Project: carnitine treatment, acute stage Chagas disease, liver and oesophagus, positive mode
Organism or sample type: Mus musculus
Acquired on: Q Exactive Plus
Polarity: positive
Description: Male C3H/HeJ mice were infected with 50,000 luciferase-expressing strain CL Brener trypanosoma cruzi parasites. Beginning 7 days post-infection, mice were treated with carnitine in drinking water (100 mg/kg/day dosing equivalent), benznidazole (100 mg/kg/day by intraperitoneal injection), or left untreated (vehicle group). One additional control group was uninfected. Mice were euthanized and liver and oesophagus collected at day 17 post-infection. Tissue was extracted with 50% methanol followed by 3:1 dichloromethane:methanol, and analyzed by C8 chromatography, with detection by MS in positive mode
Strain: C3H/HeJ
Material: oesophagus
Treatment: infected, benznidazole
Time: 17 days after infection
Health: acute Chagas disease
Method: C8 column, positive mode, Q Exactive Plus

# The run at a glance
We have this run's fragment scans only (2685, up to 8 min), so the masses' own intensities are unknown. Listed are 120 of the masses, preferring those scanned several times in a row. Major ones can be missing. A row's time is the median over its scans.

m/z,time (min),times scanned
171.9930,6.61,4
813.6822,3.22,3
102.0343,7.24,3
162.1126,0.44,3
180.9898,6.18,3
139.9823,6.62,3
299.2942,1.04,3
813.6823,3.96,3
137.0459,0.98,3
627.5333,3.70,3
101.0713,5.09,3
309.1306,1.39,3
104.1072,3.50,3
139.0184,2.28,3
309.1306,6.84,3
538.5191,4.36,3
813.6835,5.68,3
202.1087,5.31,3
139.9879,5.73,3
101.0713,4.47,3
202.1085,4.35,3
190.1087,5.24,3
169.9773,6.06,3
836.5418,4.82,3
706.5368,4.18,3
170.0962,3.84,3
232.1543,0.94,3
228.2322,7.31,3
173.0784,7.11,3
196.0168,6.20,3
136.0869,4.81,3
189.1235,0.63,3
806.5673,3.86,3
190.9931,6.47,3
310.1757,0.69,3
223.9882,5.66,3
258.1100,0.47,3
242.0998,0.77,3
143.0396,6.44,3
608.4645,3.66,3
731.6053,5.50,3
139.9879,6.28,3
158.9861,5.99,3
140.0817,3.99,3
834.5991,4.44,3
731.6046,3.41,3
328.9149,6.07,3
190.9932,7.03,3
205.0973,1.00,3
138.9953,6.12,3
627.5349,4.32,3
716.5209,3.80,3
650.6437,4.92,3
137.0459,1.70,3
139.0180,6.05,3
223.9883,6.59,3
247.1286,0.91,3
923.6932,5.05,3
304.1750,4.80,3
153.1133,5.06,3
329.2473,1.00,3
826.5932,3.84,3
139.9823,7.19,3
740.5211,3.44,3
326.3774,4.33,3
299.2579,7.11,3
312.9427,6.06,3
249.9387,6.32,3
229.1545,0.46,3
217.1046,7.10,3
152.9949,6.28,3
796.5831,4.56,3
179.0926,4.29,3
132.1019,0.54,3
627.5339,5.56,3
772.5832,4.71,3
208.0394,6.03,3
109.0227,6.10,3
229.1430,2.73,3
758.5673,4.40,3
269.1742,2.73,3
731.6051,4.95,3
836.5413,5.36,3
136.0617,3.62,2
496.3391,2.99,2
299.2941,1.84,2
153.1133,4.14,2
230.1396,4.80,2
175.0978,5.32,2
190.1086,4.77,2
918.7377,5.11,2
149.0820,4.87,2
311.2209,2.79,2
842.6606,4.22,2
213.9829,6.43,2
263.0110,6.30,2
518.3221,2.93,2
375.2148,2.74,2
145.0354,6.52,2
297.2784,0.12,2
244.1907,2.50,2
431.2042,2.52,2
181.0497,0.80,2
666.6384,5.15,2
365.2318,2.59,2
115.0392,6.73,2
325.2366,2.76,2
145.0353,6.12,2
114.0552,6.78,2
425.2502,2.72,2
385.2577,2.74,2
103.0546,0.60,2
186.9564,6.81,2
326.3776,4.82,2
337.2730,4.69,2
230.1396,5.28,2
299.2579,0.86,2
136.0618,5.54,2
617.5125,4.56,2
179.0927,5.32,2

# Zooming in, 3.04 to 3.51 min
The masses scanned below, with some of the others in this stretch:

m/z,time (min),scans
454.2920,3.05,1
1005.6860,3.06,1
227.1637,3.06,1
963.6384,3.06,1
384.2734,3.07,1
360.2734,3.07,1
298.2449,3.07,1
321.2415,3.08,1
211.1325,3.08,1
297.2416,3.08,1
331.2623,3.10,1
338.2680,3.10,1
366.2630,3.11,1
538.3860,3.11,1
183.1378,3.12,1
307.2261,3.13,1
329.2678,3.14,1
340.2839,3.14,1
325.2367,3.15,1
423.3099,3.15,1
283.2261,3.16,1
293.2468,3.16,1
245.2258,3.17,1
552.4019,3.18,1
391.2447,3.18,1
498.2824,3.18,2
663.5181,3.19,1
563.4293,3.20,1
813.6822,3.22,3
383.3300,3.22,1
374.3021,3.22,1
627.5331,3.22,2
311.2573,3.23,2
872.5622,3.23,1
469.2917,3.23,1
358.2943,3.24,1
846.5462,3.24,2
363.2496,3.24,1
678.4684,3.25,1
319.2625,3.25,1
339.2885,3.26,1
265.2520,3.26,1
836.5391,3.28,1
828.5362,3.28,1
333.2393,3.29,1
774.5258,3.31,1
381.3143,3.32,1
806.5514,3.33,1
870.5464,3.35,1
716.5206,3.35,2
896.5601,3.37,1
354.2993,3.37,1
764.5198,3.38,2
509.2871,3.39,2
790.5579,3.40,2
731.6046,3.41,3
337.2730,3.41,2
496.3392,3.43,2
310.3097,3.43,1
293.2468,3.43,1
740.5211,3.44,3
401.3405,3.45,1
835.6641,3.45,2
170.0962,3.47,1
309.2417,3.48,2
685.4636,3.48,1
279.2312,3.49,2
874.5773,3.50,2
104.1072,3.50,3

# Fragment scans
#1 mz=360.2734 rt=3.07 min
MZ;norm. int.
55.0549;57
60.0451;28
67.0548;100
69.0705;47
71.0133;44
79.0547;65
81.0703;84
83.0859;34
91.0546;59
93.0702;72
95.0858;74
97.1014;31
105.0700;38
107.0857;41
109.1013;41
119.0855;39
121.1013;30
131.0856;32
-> Ion formula C19H38NO5+; adduct and structure open. Likely class: Fatty Acyls.

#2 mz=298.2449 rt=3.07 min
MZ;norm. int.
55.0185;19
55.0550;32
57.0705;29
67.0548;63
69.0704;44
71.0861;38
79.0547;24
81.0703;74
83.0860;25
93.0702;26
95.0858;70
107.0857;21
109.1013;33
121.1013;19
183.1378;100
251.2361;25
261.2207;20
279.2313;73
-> Tentative composition C18H33O3+. What was isolated is the M+1 isotope of that ion.

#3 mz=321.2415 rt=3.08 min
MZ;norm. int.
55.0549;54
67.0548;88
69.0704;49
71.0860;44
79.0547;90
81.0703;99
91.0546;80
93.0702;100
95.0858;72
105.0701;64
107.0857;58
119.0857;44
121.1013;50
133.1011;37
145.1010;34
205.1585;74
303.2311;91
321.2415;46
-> Likely formula C20H32O3 ([M+H]+, ion C20H33O3+).

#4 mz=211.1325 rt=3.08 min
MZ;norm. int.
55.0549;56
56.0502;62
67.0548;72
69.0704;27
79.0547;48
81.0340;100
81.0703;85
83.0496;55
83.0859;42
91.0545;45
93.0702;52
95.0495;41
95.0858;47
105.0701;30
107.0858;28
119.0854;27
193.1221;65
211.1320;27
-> Precursor loses H2O to 193.1221. By mass alone: 83.0496 C5H7O+, 81.0703 C6H9+, 81.0340 C5H5O+, 67.0548 C5H7+, 55.0549 C4H7+.

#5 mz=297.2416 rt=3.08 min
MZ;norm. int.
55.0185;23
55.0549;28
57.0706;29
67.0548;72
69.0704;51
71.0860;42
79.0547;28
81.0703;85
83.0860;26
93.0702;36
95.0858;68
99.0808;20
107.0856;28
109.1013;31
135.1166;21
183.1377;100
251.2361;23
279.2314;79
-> Ion formula C18H33O3+; adduct and structure open.

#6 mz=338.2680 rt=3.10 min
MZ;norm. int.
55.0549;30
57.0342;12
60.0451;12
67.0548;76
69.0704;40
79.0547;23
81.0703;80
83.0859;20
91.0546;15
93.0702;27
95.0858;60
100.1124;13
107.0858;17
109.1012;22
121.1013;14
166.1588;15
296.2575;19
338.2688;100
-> Comes out with scan 3, and together they fit one molecule, C20H32O3, as [M+H]+ there and [M+NH4]+ here. That would make the ion C20H36NO3+.

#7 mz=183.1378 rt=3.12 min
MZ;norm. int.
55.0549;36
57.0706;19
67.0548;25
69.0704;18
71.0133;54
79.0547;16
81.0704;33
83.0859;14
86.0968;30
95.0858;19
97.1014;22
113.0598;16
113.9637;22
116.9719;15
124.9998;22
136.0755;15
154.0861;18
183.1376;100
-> By mass alone: 97.1014 C7H13+, 81.0704 C6H9+, 71.0133 C3H3O2+, 67.0548 C5H7+, 55.0549 C4H7+.

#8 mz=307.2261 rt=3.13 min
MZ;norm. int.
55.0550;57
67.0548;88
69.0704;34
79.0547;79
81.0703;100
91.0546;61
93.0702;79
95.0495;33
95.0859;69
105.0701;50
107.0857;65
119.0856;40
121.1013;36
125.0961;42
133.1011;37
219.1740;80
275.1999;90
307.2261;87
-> Ion formula C19H31O3+; adduct and structure open.

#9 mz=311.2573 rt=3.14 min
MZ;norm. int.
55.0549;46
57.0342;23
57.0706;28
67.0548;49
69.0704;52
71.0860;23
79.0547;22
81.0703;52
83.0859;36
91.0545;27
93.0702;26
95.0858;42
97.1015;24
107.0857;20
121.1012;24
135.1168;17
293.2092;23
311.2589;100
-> Ion formula C19H35O3+; adduct and structure open.

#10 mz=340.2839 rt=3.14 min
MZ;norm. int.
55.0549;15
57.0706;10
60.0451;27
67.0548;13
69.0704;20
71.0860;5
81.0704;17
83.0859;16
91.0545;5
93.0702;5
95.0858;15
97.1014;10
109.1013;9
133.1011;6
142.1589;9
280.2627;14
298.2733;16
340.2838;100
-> Likely formula C20H37NO3 ([M+H]+, ion C20H38NO3+). Likely class: Fatty Acyls.

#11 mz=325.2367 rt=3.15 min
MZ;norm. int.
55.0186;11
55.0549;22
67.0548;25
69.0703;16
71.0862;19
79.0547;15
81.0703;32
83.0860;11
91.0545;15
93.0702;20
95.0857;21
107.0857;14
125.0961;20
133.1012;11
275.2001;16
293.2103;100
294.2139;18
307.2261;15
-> Precursor loses H2O to 307.2261, CH4O to 293.2103. Tentatively the lipid FA 18:3;O2 methyl ester (C19H32O4, [M+H]+).

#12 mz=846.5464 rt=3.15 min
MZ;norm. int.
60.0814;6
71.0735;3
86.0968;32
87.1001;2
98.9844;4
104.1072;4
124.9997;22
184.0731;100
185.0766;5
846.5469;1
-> Tentatively the lipid PC 36:4;O4 (C44H80NO12P, [M+H]+).

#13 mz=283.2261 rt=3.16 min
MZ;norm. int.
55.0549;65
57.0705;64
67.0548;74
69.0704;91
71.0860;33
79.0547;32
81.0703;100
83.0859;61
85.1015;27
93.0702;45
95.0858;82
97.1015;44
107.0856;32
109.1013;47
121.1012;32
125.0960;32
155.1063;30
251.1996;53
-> Ion formula C17H31O3+; adduct and structure open.

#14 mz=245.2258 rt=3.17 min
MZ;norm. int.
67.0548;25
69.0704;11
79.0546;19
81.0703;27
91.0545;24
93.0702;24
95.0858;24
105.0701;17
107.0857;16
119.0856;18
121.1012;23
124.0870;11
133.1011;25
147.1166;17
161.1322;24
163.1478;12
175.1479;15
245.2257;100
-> Ion formula C18H29+; adduct and structure open.

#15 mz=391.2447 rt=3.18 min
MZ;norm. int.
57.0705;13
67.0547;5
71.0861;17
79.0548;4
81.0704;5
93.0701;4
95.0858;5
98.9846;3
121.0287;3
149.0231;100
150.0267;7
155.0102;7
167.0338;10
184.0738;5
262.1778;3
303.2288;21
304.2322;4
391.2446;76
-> Likely formula C21H36O5 ([M+Na]+, ion C21H36NaO5+). A better scan would help confirm this.

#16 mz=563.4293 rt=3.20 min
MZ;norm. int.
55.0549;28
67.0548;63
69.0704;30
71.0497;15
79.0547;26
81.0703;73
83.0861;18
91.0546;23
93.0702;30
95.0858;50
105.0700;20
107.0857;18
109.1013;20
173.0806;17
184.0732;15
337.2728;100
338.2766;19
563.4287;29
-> Tentative composition C34H59O6+.

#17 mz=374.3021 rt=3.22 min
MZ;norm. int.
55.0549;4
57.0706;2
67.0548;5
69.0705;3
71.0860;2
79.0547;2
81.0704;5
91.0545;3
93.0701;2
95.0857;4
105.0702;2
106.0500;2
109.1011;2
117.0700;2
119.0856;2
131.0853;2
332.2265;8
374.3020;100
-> Ion formula C22H41NNaO2+; adduct and structure open. Another ion of the same compound would help confirm this.

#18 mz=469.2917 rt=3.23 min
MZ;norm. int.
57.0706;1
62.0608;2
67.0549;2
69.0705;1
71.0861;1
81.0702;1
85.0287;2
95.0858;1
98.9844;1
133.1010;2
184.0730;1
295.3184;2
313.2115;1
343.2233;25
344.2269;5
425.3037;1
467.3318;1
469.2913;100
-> Ion formula C27H42NaO5+; adduct and structure open. Another ion of the same compound would help confirm this.

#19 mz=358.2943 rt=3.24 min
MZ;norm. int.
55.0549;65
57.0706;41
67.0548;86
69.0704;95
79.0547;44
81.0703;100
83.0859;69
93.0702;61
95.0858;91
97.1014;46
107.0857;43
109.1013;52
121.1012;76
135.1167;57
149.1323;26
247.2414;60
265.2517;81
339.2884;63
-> Ion formula C20H40NO4+; adduct and structure open. A better scan would help confirm this.

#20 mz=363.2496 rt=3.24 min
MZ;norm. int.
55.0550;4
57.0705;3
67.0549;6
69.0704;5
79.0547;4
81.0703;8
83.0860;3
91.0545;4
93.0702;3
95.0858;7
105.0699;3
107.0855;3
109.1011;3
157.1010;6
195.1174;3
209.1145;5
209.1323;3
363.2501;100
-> Tentative composition C20H36NaO4+. Another ion of the same compound would help confirm this.

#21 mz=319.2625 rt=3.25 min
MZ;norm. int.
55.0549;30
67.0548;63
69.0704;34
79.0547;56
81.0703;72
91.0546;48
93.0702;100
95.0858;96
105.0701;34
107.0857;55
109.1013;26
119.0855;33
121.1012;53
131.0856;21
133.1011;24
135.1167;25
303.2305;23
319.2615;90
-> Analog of FA 18:4; mass difference +42.0470, +C3H6. Ion C21H35O2+, neutral C21H34O2. Most simply C3H6 more (longer chain), position undetermined. The scaffold is a hypothesis.

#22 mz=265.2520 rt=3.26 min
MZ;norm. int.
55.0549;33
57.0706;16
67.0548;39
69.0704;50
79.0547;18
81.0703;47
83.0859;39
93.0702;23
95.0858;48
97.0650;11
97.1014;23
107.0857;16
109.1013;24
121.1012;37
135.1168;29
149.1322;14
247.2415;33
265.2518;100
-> Ion formula C18H33O+; adduct and structure open. Likely class: Fatty Acyls.

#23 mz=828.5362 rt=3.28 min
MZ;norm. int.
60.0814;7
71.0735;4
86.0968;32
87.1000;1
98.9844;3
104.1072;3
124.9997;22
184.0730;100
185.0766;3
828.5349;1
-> Comes out with scan 12, and the two masses fit one molecule, C44H80NO12P, as [M+H]+ there and [M+H-H2O]+ here. Without that clue: Ion formula C42H80NNaO11P+; adduct and structure open. Likely class: Glycerophospholipids. Another ion of the same compound would help confirm this.

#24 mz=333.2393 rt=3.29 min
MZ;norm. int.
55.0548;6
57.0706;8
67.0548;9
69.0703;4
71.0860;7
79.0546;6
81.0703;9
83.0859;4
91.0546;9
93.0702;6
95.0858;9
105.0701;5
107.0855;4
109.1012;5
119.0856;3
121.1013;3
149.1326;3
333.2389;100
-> Tentatively the lipid FA 18:2;O methyl ester (C19H34O3, [M+Na]+). Another ion of the same compound would help confirm this.

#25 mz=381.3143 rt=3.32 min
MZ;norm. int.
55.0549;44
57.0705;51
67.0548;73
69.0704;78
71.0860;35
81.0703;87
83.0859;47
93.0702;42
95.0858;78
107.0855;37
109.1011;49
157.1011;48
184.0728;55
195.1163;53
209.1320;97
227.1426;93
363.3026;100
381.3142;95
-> By mass alone: 95.0858 C7H11+, 81.0703 C6H9+, 69.0704 C5H9+, 67.0548 C5H7+, 57.0705 C4H9+.

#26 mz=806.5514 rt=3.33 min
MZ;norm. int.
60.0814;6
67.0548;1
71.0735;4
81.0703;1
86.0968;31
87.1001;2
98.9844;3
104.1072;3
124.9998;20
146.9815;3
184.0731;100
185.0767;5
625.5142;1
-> Ion formula C42H81NO11P+; adduct and structure open. Likely class: Glycerophospholipids.

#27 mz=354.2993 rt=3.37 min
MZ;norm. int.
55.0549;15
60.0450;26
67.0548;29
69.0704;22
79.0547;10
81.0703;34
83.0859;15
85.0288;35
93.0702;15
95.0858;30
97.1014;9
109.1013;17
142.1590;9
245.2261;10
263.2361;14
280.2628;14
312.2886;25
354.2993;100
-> Ion formula C21H40NO3+; adduct and structure open.

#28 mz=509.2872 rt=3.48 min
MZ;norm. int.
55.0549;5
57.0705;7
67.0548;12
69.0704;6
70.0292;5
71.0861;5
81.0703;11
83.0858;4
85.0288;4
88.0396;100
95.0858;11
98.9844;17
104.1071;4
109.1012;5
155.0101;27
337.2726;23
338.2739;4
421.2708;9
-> Tentative composition C24H46O9P+. Another ion of the same compound would help confirm this.

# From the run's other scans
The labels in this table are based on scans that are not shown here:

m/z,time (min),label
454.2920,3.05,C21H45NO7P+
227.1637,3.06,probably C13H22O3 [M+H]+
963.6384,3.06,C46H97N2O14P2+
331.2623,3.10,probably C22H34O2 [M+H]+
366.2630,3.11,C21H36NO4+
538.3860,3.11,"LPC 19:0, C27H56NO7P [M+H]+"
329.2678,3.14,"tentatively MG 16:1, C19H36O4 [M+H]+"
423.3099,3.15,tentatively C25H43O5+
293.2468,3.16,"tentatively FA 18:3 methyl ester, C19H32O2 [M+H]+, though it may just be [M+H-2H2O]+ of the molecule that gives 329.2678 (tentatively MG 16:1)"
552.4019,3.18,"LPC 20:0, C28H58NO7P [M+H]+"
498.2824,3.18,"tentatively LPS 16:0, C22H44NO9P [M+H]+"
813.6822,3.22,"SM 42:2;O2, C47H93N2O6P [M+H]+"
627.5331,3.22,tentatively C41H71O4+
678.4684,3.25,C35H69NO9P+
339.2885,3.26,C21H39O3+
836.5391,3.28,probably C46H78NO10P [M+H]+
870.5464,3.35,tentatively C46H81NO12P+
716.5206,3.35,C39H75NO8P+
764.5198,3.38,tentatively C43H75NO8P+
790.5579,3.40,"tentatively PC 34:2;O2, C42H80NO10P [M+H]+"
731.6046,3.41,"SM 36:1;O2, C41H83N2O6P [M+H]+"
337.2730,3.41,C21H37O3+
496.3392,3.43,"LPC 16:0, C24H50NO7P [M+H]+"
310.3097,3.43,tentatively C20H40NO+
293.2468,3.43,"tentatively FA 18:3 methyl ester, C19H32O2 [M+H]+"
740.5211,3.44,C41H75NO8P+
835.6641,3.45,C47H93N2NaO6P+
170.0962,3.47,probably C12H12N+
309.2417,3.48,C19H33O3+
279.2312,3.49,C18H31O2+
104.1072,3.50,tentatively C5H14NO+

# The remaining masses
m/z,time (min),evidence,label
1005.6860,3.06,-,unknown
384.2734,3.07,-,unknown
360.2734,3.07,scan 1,C19H38NO5+
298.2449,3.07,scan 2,perhaps an isotope peak of C18H33O3+
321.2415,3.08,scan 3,probably C20H32O3 [M+H]+
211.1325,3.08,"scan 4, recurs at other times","unknown (perhaps background, or a peak's tail)"
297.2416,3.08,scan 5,C18H33O3+
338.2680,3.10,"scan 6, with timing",probably [M+NH4]+ of the molecule that gives 321.2415 (C20H32O3)
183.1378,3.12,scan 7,unknown
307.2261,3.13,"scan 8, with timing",probably [M+H-H2O]+ of the molecule that gives 325.2367 (tentatively FA 18:3;O2 methyl ester)
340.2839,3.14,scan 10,probably C20H37NO3 [M+H]+
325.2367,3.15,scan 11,"tentatively FA 18:3;O2 methyl ester, C19H32O4 [M+H]+"
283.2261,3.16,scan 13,C17H31O3+
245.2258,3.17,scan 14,C18H29+
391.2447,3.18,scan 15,probably C21H36O5 [M+Na]+
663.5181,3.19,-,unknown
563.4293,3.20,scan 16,tentatively C34H59O6+
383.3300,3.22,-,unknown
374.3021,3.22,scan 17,probably C22H41NNaO2+
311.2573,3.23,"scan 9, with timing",probably [M+H]+ of the molecule that gives 333.2393 (tentatively FA 18:2;O methyl ester)
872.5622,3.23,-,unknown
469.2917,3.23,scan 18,probably C27H42NaO5+
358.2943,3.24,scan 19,probably C20H40NO4+
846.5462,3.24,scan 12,"tentatively PC 36:4;O4, C44H80NO12P [M+H]+"
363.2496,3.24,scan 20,tentatively C20H36NaO4+
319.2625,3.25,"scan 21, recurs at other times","C21H35O2+ (perhaps background, or a peak's tail)"
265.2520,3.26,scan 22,C18H33O+
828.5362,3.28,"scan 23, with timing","probably C42H80NNaO11P+, though it may just be [M+H-H2O]+ of the molecule that gives 846.5462 (tentatively PC 36:4;O4)"
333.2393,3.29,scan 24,"tentatively FA 18:2;O methyl ester, C19H34O3 [M+Na]+"
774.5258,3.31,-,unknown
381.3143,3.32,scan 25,unknown
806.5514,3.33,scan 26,C42H81NO11P+
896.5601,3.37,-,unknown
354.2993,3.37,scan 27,C21H40NO3+
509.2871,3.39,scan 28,tentatively C24H46O9P+
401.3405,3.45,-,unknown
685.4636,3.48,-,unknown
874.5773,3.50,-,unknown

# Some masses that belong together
- At 3.08 min, 2 masses probably come from one molecule, C20H32O3: 321.2415 [M+H]+ and 338.2680 [M+NH4]+.
- At 3.15 min, 2 masses probably come from one molecule, tentatively FA 18:3;O2 methyl ester (C19H32O4): 325.2367 [M+H]+ and 307.2261 [M+H-H2O]+.
- At 3.29 min, 2 masses probably come from one molecule, tentatively FA 18:2;O methyl ester (C19H34O3): 333.2393 [M+Na]+ and 311.2573 [M+H]+.